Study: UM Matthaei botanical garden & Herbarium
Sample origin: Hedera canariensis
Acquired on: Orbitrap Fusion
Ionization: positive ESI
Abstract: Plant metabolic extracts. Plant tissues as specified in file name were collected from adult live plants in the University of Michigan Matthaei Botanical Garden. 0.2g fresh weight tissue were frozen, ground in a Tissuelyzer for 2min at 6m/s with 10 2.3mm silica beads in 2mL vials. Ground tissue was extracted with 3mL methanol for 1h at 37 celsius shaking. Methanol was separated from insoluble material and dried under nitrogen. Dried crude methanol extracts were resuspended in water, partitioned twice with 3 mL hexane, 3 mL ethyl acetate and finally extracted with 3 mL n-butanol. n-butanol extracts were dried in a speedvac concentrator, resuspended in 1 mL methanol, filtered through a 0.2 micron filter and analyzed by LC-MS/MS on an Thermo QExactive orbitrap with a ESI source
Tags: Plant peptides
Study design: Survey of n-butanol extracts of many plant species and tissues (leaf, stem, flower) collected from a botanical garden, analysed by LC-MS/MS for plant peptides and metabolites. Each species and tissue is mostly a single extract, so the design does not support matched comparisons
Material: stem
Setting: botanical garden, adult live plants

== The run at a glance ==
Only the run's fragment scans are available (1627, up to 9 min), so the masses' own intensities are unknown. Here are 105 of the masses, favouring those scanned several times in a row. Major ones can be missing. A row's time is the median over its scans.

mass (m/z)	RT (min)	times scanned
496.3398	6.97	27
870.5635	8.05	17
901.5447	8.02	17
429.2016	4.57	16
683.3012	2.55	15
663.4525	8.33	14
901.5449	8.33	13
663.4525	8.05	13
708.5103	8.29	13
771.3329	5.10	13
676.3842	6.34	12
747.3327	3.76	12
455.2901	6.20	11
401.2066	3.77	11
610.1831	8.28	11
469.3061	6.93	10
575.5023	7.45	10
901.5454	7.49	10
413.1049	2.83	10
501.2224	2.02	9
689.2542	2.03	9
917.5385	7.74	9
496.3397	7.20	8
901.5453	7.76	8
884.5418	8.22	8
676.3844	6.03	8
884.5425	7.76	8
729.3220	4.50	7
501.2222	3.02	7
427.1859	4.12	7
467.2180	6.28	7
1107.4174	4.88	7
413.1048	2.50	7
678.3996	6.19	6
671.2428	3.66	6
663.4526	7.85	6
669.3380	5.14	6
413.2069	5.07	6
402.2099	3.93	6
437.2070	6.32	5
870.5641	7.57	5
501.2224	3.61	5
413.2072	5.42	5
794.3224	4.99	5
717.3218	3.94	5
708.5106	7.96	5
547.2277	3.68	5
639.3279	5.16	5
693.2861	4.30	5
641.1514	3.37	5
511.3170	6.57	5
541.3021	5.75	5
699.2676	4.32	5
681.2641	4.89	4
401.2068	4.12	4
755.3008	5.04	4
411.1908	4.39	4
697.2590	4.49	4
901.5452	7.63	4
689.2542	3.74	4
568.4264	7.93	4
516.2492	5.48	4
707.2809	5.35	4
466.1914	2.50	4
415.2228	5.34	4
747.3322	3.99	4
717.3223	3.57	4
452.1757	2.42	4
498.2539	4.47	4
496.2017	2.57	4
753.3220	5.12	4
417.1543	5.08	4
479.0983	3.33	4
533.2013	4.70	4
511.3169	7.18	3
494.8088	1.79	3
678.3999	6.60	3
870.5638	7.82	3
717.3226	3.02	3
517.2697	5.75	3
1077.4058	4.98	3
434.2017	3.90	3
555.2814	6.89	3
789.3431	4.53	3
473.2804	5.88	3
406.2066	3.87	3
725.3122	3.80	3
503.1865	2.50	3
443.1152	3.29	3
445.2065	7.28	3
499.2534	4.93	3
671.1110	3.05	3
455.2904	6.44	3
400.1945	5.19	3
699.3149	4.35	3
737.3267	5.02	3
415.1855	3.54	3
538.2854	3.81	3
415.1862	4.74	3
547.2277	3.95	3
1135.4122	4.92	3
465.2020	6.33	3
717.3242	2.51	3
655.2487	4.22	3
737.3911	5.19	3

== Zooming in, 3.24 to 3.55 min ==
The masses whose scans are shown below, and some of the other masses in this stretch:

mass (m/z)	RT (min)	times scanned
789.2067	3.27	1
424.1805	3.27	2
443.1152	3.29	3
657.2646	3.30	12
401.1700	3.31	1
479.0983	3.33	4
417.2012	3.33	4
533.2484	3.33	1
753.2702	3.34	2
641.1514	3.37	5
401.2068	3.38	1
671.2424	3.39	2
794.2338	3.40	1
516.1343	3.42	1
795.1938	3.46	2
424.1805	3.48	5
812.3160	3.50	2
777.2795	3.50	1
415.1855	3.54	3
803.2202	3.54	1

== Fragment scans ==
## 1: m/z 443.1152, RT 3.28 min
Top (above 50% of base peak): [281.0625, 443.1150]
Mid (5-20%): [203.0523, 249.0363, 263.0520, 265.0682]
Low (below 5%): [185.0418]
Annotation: Likely formula C17H24O12 ([M+Na]+, ion C17H24NaO12+). Likely class: Prenol lipids.
Peak assignments: 443.1150 = C17H24NaO12+ precursor; 281.0625 = C11H14NaO7+; 265.0682 = C11H14NaO6+; 263.0520 = C11H12NaO6+; 249.0363 = C10H10NaO6+; 203.0523 = C6H12NaO6+

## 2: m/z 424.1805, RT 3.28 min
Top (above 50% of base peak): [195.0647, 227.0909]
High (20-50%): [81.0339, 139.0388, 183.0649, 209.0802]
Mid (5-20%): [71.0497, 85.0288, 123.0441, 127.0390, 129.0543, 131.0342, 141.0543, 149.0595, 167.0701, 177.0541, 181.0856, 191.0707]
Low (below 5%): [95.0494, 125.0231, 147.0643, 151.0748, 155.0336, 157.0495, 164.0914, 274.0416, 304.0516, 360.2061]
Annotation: Morroniside, C17H26O11, [M+NH4]+, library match (level 2). SMILES COC(=O)C1=COC(OC2OC(CO)C(O)C(O)C2O)C2C(C)OC(O)CC12 Isomers are not excluded. (Organic oxygen compounds / Organooxygen compounds).
Peak assignments: 227.0909 = C11H15O5+; 209.0802 = C11H13O4+; 195.0647 = C10H11O4+; 191.0707 = C11H11O3+; 183.0649 = C9H11O4+; 181.0856 = C10H13O3+; 177.0541 = C10H9O3+; 167.0701 = C9H11O3+; 157.0495 = C7H9O4+; 151.0748 = C9H11O2+; 149.0595 = C9H9O2+; 141.0543 = C7H9O3+; 139.0388 = C7H7O3+; 131.0342 = C5H7O4+; 127.0390 = C6H7O3+

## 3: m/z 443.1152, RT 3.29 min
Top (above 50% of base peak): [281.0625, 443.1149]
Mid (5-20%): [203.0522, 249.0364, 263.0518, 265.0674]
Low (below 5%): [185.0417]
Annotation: Likely formula C17H24O12 ([M+Na]+, ion C17H24NaO12+). Likely class: Prenol lipids.
Peak assignments: 443.1149 = C17H24NaO12+ precursor; 281.0625 = C11H14NaO7+; 265.0674 = C11H14NaO6+; 263.0518 = C11H12NaO6+; 249.0364 = C10H10NaO6+; 203.0522 = C6H12NaO6+

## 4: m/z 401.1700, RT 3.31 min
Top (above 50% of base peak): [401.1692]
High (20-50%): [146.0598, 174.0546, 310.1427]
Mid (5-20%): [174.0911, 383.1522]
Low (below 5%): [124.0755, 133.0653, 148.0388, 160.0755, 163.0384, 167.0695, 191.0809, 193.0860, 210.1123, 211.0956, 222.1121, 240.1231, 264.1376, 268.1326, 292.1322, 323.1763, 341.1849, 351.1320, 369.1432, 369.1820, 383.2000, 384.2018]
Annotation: Tentative composition C21H25N2O6+.
Peak assignments: 401.1692 = C21H25N2O6+ precursor; 369.1432 = C20H21N2O5+; 310.1427 = C19H20NO3+; 292.1322 = C19H18NO2+; 268.1326 = C17H18NO2+; 264.1376 = C18H18NO+; 240.1231 = C12H18NO4+; 222.1121 = C12H16NO3+; 211.0956 = C11H15O4+; 210.1123 = C11H16NO3+; 193.0860 = C11H13O3+; 191.0809 = C10H11N2O2+; 174.0911 = C11H12NO+; 174.0546 = C10H8NO2+; 167.0695 = C9H11O3+; 163.0384 = C9H7O3+; 160.0755 = C10H10NO+; 148.0388 = C8H6NO2+; 146.0598 = C9H8NO+; 133.0653 = C9H9O+; 124.0755 = C7H10NO+

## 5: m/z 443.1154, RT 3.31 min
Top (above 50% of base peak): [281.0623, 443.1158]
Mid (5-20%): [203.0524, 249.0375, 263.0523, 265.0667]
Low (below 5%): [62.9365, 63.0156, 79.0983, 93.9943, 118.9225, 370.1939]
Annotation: Likely formula C17H24O12 ([M+Na]+, ion C17H24NaO12+). Likely class: Prenol lipids.
Peak assignments: 443.1158 = C17H24NaO12+ precursor; 281.0623 = C11H14NaO7+; 263.0523 = C11H12NaO6+; 249.0375 = C10H10NaO6+; 203.0524 = C6H12NaO6+

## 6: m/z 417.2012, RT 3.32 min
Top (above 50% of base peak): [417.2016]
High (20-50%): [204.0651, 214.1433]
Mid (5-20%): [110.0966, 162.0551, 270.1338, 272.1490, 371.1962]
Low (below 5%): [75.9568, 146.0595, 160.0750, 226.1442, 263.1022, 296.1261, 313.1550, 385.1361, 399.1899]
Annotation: Likely formula C22H28N2O6 ([M+H]+, ion C22H29N2O6+). Likely class: Corynanthean-type alkaloids.
Possible structures for C22H28N2O6 [M+H]+ (probability): CCC1CN2C(C(=O)O)Cc3c([nH]c4ccc(O)cc34)C2CC1C(CO)C(=O)OC, p=0.44; something else, p=0.56
Peak assignments: 417.2016 = C22H29N2O6+ precursor; 399.1899 = C22H27N2O5+; 371.1962 = C21H27N2O4+; 313.1550 = C18H21N2O3+; 272.1490 = C13H22NO5+; 270.1338 = C13H20NO5+; 263.1022 = C13H15N2O4+; 226.1442 = C12H20NO3+; 214.1433 = C11H20NO3+; 204.0651 = C11H10NO3+; 162.0551 = C9H8NO2+; 160.0750 = C10H10NO+; 146.0595 = C9H8NO+; 110.0966 = C7H12N+

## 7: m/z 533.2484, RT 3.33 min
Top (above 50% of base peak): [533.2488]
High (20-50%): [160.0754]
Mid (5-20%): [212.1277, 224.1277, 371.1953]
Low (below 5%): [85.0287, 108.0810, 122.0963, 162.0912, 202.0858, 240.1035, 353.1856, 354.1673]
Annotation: Likely formula C27H36N2O9 ([M+H]+, ion C27H37N2O9+). Likely class: Corynanthean-type alkaloids.
Possible structures for C27H36N2O9 [M+H]+ (probability): CC=C1CN2CCc3c([nH]c4cccc(OC5OC(CO)C(O)C(O)C5O)c34)C2CC1C(CO)C(=O)OC (in silico), p=0.15; something else, p=0.85
Peak assignments: 533.2488 = C27H37N2O9+ precursor; 371.1953 = C21H27N2O4+; 353.1856 = C21H25N2O3+; 224.1277 = C12H18NO3+; 212.1277 = C11H18NO3+; 202.0858 = C12H12NO2+; 160.0754 = C10H10NO+

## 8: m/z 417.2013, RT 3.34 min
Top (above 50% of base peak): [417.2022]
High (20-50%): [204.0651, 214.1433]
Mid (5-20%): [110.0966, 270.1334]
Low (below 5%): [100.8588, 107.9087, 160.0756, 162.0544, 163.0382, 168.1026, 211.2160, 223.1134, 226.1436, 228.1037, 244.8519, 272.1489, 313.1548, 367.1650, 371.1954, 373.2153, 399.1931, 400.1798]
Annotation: Likely formula C22H28N2O6 ([M+H]+, ion C22H29N2O6+). Likely class: Corynanthean-type alkaloids.
Possible structures for C22H28N2O6 [M+H]+ (probability): CCC1CN2C(C(=O)O)Cc3c([nH]c4ccc(O)cc34)C2CC1C(CO)C(=O)OC, p=0.44; something else, p=0.56
Peak assignments: 417.2022 = C22H29N2O6+ precursor; 371.1954 = C21H27N2O4+; 367.1650 = C21H23N2O4+; 313.1548 = C18H21N2O3+; 272.1489 = C13H22NO5+; 270.1334 = C13H20NO5+; 226.1436 = C12H20NO3+; 214.1433 = C11H20NO3+; 204.0651 = C11H10NO3+; 162.0544 = C9H8NO2+; 160.0756 = C10H10NO+; 110.0966 = C7H12N+

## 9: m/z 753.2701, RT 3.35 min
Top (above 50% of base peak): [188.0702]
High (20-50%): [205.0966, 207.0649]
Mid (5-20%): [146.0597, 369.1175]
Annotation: Tentative formulas, best first: C34H45N2O17+, score 0.54. Assuming C34H45N2O17+: fragments: 369.1175 C17H21O9+, 207.0649 C11H11O4+, 205.0966 C11H13N2O2+, 188.0702 C11H10NO2+, 146.0597 C9H8NO+. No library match.

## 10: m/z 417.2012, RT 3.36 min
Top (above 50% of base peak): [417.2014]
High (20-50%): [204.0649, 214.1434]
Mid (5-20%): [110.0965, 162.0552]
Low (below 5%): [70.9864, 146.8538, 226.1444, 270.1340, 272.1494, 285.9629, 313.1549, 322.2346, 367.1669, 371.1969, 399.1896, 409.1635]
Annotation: Likely formula C22H28N2O6 ([M+H]+, ion C22H29N2O6+). Likely class: Corynanthean-type alkaloids.
Possible structures for C22H28N2O6 [M+H]+ (probability): CCC1CN2C(C(=O)O)Cc3c([nH]c4ccc(O)cc34)C2CC1C(CO)C(=O)OC, p=0.44; something else, p=0.56
Peak assignments: 417.2014 = C22H29N2O6+ precursor; 371.1969 = C21H27N2O4+; 313.1549 = C18H21N2O3+; 272.1494 = C13H22NO5+; 270.1340 = C13H20NO5+; 226.1444 = C12H20NO3+; 214.1434 = C11H20NO3+; 204.0649 = C11H10NO3+; 162.0552 = C9H8NO2+; 110.0965 = C7H12N+

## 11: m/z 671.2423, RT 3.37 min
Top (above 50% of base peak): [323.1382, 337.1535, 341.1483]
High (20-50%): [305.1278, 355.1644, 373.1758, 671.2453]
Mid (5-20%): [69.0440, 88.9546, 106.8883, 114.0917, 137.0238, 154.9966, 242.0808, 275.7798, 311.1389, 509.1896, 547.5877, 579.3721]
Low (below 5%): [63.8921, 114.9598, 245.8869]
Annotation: Tentative composition C33H39N2O13+.
Peak assignments: 671.2453 = C33H39N2O13+ precursor; 509.1896 = C24H31NO11+•; 373.1758 = C20H25N2O5+; 355.1644 = C20H23N2O4+; 341.1483 = C19H21N2O4+; 337.1535 = C20H21N2O3+; 323.1382 = C19H19N2O3+; 311.1389 = C18H19N2O3+; 305.1278 = C19H17N2O2+; 242.0808 = C14H12NO3+; 137.0238 = C7H5O3+; 114.0917 = C6H12NO+; 69.0440 = C3H5N2+

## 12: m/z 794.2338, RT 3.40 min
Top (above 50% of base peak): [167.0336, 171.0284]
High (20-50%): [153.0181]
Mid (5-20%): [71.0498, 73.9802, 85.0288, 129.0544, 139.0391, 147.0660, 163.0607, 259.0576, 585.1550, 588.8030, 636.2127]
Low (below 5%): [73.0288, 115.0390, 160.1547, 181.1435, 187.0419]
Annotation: Tentative composition C32H44NO22+. This ion alone may not settle the call.
Peak assignments: 636.2127 = C26H38NO17+; 171.0284 = C7H7O5+; 167.0336 = C8H7O4+; 163.0607 = C6H11O5+; 153.0181 = C7H5O4+; 139.0391 = C7H7O3+; 129.0544 = C6H9O3+; 115.0390 = C5H7O3+; 85.0288 = C4H5O2+; 73.0288 = C3H5O2+; 71.0498 = C4H7O+

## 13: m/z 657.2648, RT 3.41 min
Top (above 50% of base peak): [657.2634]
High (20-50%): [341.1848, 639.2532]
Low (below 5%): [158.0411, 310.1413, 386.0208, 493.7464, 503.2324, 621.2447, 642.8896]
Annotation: Ion C34H40ClF2N4O5+; neutral C34H39ClF2N4O5, RDBE 16; structure open.
Peak assignments: 657.2634 = C34H40ClF2N4O5+ precursor; 639.2532 = C34H38ClF2N4O4+; 621.2447 = C34H36ClF2N4O3+; 503.2324 = C30H32FN2O4+; 310.1413 = C13H25ClNO5+; 158.0411 = C7H6F2NO+

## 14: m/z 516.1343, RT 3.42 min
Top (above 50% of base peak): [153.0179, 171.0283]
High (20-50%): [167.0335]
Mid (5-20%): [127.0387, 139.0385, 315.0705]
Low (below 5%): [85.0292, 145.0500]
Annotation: Likely formula C21H22O14 ([M+NH4]+, ion C21H26NO14+).
Peak assignments: 315.0705 = C13H15O9+; 171.0283 = C7H7O5+; 167.0335 = C8H7O4+; 153.0179 = C7H5O4+; 145.0500 = C6H9O4+; 139.0385 = C7H7O3+; 127.0387 = C6H7O3+; 85.0292 = C4H5O2+

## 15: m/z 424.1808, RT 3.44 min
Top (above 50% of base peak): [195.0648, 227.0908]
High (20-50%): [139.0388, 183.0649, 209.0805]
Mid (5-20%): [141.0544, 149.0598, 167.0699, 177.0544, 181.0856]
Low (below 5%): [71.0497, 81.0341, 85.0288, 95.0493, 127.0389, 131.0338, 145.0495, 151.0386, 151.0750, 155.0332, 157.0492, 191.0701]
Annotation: Neutral formula C17H26O11 ([M+NH4]+); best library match Morroniside, SMILES COC(=O)C1=COC(OC2OC(CO)C(O)C(O)C2O)C2C(C)OC(O)CC12. No standard was run, so an isomer is possible. Compound class: Organic oxygen compounds > Organooxygen compounds.
Peak assignments: 227.0908 = C11H15O5+; 209.0805 = C11H13O4+; 195.0648 = C10H11O4+; 191.0701 = C11H11O3+; 183.0649 = C9H11O4+; 181.0856 = C10H13O3+; 177.0544 = C10H9O3+; 167.0699 = C9H11O3+; 157.0492 = C7H9O4+; 151.0750 = C9H11O2+; 149.0598 = C9H9O2+; 141.0544 = C7H9O3+; 139.0388 = C7H7O3+; 131.0338 = C5H7O4+; 127.0389 = C6H7O3+

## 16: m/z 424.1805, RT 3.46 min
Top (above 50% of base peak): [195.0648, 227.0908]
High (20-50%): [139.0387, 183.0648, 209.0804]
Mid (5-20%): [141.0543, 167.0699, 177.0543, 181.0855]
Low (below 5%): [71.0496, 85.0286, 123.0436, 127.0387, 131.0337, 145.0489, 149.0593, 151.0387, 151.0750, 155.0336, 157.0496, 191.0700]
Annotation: [M+NH4]+, C17H26O11, COC(=O)C1=COC(OC2OC(CO)C(O)C(O)C2O)C2C(C)OC(O)CC12, Morroniside [level 2] Isomers are not excluded. (Organooxygen compounds).
Peak assignments: 227.0908 = C11H15O5+; 209.0804 = C11H13O4+; 195.0648 = C10H11O4+; 191.0700 = C11H11O3+; 183.0648 = C9H11O4+; 181.0855 = C10H13O3+; 177.0543 = C10H9O3+; 167.0699 = C9H11O3+; 157.0496 = C7H9O4+; 151.0750 = C9H11O2+; 149.0593 = C9H9O2+; 141.0543 = C7H9O3+; 139.0387 = C7H7O3+; 131.0337 = C5H7O4+; 127.0387 = C6H7O3+

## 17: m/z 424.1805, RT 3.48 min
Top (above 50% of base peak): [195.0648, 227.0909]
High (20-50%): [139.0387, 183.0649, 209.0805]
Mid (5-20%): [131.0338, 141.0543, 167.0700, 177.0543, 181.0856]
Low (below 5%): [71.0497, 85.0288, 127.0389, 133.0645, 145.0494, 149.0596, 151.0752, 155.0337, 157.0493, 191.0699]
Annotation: [M+NH4]+ of Morroniside (C17H26O11); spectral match. COC(=O)C1=COC(OC2OC(CO)C(O)C(O)C2O)C2C(C)OC(O)CC12 Isomers are not excluded. Compound class: Organic oxygen compounds > Organooxygen compounds.
Peak assignments: 227.0909 = C11H15O5+; 209.0805 = C11H13O4+; 195.0648 = C10H11O4+; 191.0699 = C11H11O3+; 183.0649 = C9H11O4+; 181.0856 = C10H13O3+; 177.0543 = C10H9O3+; 167.0700 = C9H11O3+; 157.0493 = C7H9O4+; 151.0752 = C9H11O2+; 149.0596 = C9H9O2+; 141.0543 = C7H9O3+; 139.0387 = C7H7O3+; 131.0338 = C5H7O4+; 127.0389 = C6H7O3+

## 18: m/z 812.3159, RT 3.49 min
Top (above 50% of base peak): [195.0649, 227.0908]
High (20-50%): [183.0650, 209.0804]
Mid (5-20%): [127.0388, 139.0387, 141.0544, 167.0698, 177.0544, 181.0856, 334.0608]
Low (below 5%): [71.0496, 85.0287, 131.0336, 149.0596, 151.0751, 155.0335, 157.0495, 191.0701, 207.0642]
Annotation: [M+NH4]+ of C34H50O21; a weak lead is COC(=O)C1=COC(OC2OC(COC3CC4C(C(=O)OC)=COC(OC5OC(CO)C(O)C(O)C5O)C4C(C)O3)C(O)C(O)C2O)C2C(C)OC(O)CC12 or something close to it. Likely class: Organooxygen compounds.
Possible structures for C34H50O21 [M+NH4]+ (probability): COC(=O)C1=COC(OC2OC(COC3CC4C(C(=O)OC)=COC(OC5OC(CO)C(O)C(O)C5O)C4C(C)O3)C(O)C(O)C2O)C2C(C)OC(O)CC12, p=0.21; COC(=O)C1=COC(OC2OC(CO)C(O)C(O)C2O)C2C(C)OC(OC3C(OC4OC=C(C(=O)OC)C5CC(O)OC(C)C45)OC(CO)C(O)C3O)CC12 (in silico), p=0.03; something else, p=0.76
Peak assignments: 334.0608 = C8H16NO13+; 227.0908 = C11H15O5+; 209.0804 = C11H13O4+; 195.0649 = C10H11O4+; 183.0650 = C9H11O4+; 181.0856 = C10H13O3+; 177.0544 = C10H9O3+; 167.0698 = C9H11O3+; 155.0335 = C7H7O4+; 141.0544 = C7H9O3+; 139.0387 = C7H7O3+; 127.0388 = C6H7O3+

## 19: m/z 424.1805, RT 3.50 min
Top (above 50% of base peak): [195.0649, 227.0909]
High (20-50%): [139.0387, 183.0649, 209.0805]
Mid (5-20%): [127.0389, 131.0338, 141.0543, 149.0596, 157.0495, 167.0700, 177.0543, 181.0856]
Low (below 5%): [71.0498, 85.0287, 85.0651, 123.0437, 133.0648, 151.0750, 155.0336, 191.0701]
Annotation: [M+NH4]+, C17H26O11, COC(=O)C1=COC(OC2OC(CO)C(O)C(O)C2O)C2C(C)OC(O)CC12, Morroniside [level 2] A positional isomer or stereoisomer could give the same spectrum. Compound class: Organooxygen compounds.
Peak assignments: 227.0909 = C11H15O5+; 209.0805 = C11H13O4+; 195.0649 = C10H11O4+; 191.0701 = C11H11O3+; 183.0649 = C9H11O4+; 181.0856 = C10H13O3+; 177.0543 = C10H9O3+; 167.0700 = C9H11O3+; 157.0495 = C7H9O4+; 151.0750 = C9H11O2+; 149.0596 = C9H9O2+; 141.0543 = C7H9O3+; 139.0387 = C7H7O3+; 131.0338 = C5H7O4+; 127.0389 = C6H7O3+

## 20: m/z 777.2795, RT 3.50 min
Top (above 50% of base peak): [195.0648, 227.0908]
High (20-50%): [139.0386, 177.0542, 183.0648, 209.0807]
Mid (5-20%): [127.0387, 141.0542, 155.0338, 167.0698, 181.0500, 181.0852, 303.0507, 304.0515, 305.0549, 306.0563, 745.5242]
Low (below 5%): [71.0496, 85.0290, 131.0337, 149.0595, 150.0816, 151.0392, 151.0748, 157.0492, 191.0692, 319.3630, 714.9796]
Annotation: Elutes with scan 18, and the two masses fit one molecule, C34H50O21, as [M+NH4]+ there and [M+H-H2O]+ here. The ion is then C34H49O20+.
Peak assignments: 227.0908 = C11H15O5+; 209.0807 = C11H13O4+; 195.0648 = C10H11O4+; 183.0648 = C9H11O4+; 181.0852 = C10H13O3+; 181.0500 = C9H9O4+; 177.0542 = C10H9O3+; 167.0698 = C9H11O3+; 157.0492 = C7H9O4+; 155.0338 = C7H7O4+; 151.0748 = C9H11O2+; 149.0595 = C9H9O2+; 141.0542 = C7H9O3+; 139.0386 = C7H7O3+; 131.0337 = C5H7O4+; 127.0387 = C6H7O3+; 71.0496 = C4H7O+

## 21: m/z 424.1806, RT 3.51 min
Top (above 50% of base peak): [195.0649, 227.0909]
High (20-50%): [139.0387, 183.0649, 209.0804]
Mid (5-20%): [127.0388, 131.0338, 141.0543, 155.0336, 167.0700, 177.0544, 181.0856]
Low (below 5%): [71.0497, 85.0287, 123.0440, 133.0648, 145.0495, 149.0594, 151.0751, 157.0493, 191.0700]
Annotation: Putatively Morroniside (C17H26O11, [M+NH4]+): COC(=O)C1=COC(OC2OC(CO)C(O)C(O)C2O)C2C(C)OC(O)CC12 No standard was run, so an isomer is possible. (Organic oxygen compounds > Organooxygen compounds).
Peak assignments: 227.0909 = C11H15O5+; 209.0804 = C11H13O4+; 195.0649 = C10H11O4+; 191.0700 = C11H11O3+; 183.0649 = C9H11O4+; 181.0856 = C10H13O3+; 177.0544 = C10H9O3+; 167.0700 = C9H11O3+; 157.0493 = C7H9O4+; 151.0751 = C9H11O2+; 149.0594 = C9H9O2+; 141.0543 = C7H9O3+; 139.0387 = C7H7O3+; 131.0338 = C5H7O4+; 127.0388 = C6H7O3+

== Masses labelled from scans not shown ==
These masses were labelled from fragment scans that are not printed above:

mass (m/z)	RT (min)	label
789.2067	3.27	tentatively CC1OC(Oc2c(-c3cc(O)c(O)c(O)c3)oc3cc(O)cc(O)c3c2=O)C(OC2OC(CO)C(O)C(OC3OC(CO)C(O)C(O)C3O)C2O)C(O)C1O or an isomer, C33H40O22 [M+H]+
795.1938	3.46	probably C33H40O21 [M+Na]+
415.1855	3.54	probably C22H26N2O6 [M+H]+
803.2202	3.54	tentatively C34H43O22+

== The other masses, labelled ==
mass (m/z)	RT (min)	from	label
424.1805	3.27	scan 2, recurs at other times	putatively Morroniside or an isomer, C17H26O11 [M+NH4]+ (perhaps background, or a peak's tail)
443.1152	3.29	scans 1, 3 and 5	probably C17H24O12 [M+Na]+
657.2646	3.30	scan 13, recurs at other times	C34H40ClF2N4O5+ (perhaps background, or a peak's tail)
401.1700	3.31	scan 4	tentatively C21H25N2O6+
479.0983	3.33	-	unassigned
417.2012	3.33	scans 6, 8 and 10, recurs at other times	probably C22H28N2O6 [M+H]+ (perhaps background, or a peak's tail)
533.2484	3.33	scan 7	probably C27H36N2O9 [M+H]+
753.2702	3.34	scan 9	unassigned
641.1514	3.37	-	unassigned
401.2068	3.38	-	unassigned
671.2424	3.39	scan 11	tentatively C33H39N2O13+
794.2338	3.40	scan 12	tentatively C32H44NO22+
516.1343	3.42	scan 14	probably C21H22O14 [M+NH4]+
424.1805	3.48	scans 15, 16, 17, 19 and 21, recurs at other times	putatively Morroniside or an isomer, C17H26O11 [M+NH4]+ (perhaps background, or a peak's tail)
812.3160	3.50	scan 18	tentatively COC(=O)C1=COC(OC2OC(COC3CC4C(C(=O)OC)=COC(OC5OC(CO)C(O)C(O)C5O)C4C(C)O3)C(O)C(O)C2O)C2C(C)OC(O)CC12 or an isomer, C34H50O21 [M+NH4]+
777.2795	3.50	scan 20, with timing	probably [M+H-H2O]+ of the molecule that gives 812.3160 (C34H50O21)

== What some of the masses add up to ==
- At 3.50 min, 2 masses probably come from one molecule, tentatively COC(=O)C1=COC(OC2OC(COC3CC4C(C(=O)OC)=COC(OC5OC(CO)C(O)C(O)C5O)C4C(C)O3)C(O)C(O)C2O)C2C(C)OC(O)CC12 or an isomer (C34H50O21): 812.3160 [M+NH4]+ and 777.2795 [M+H-H2O]+.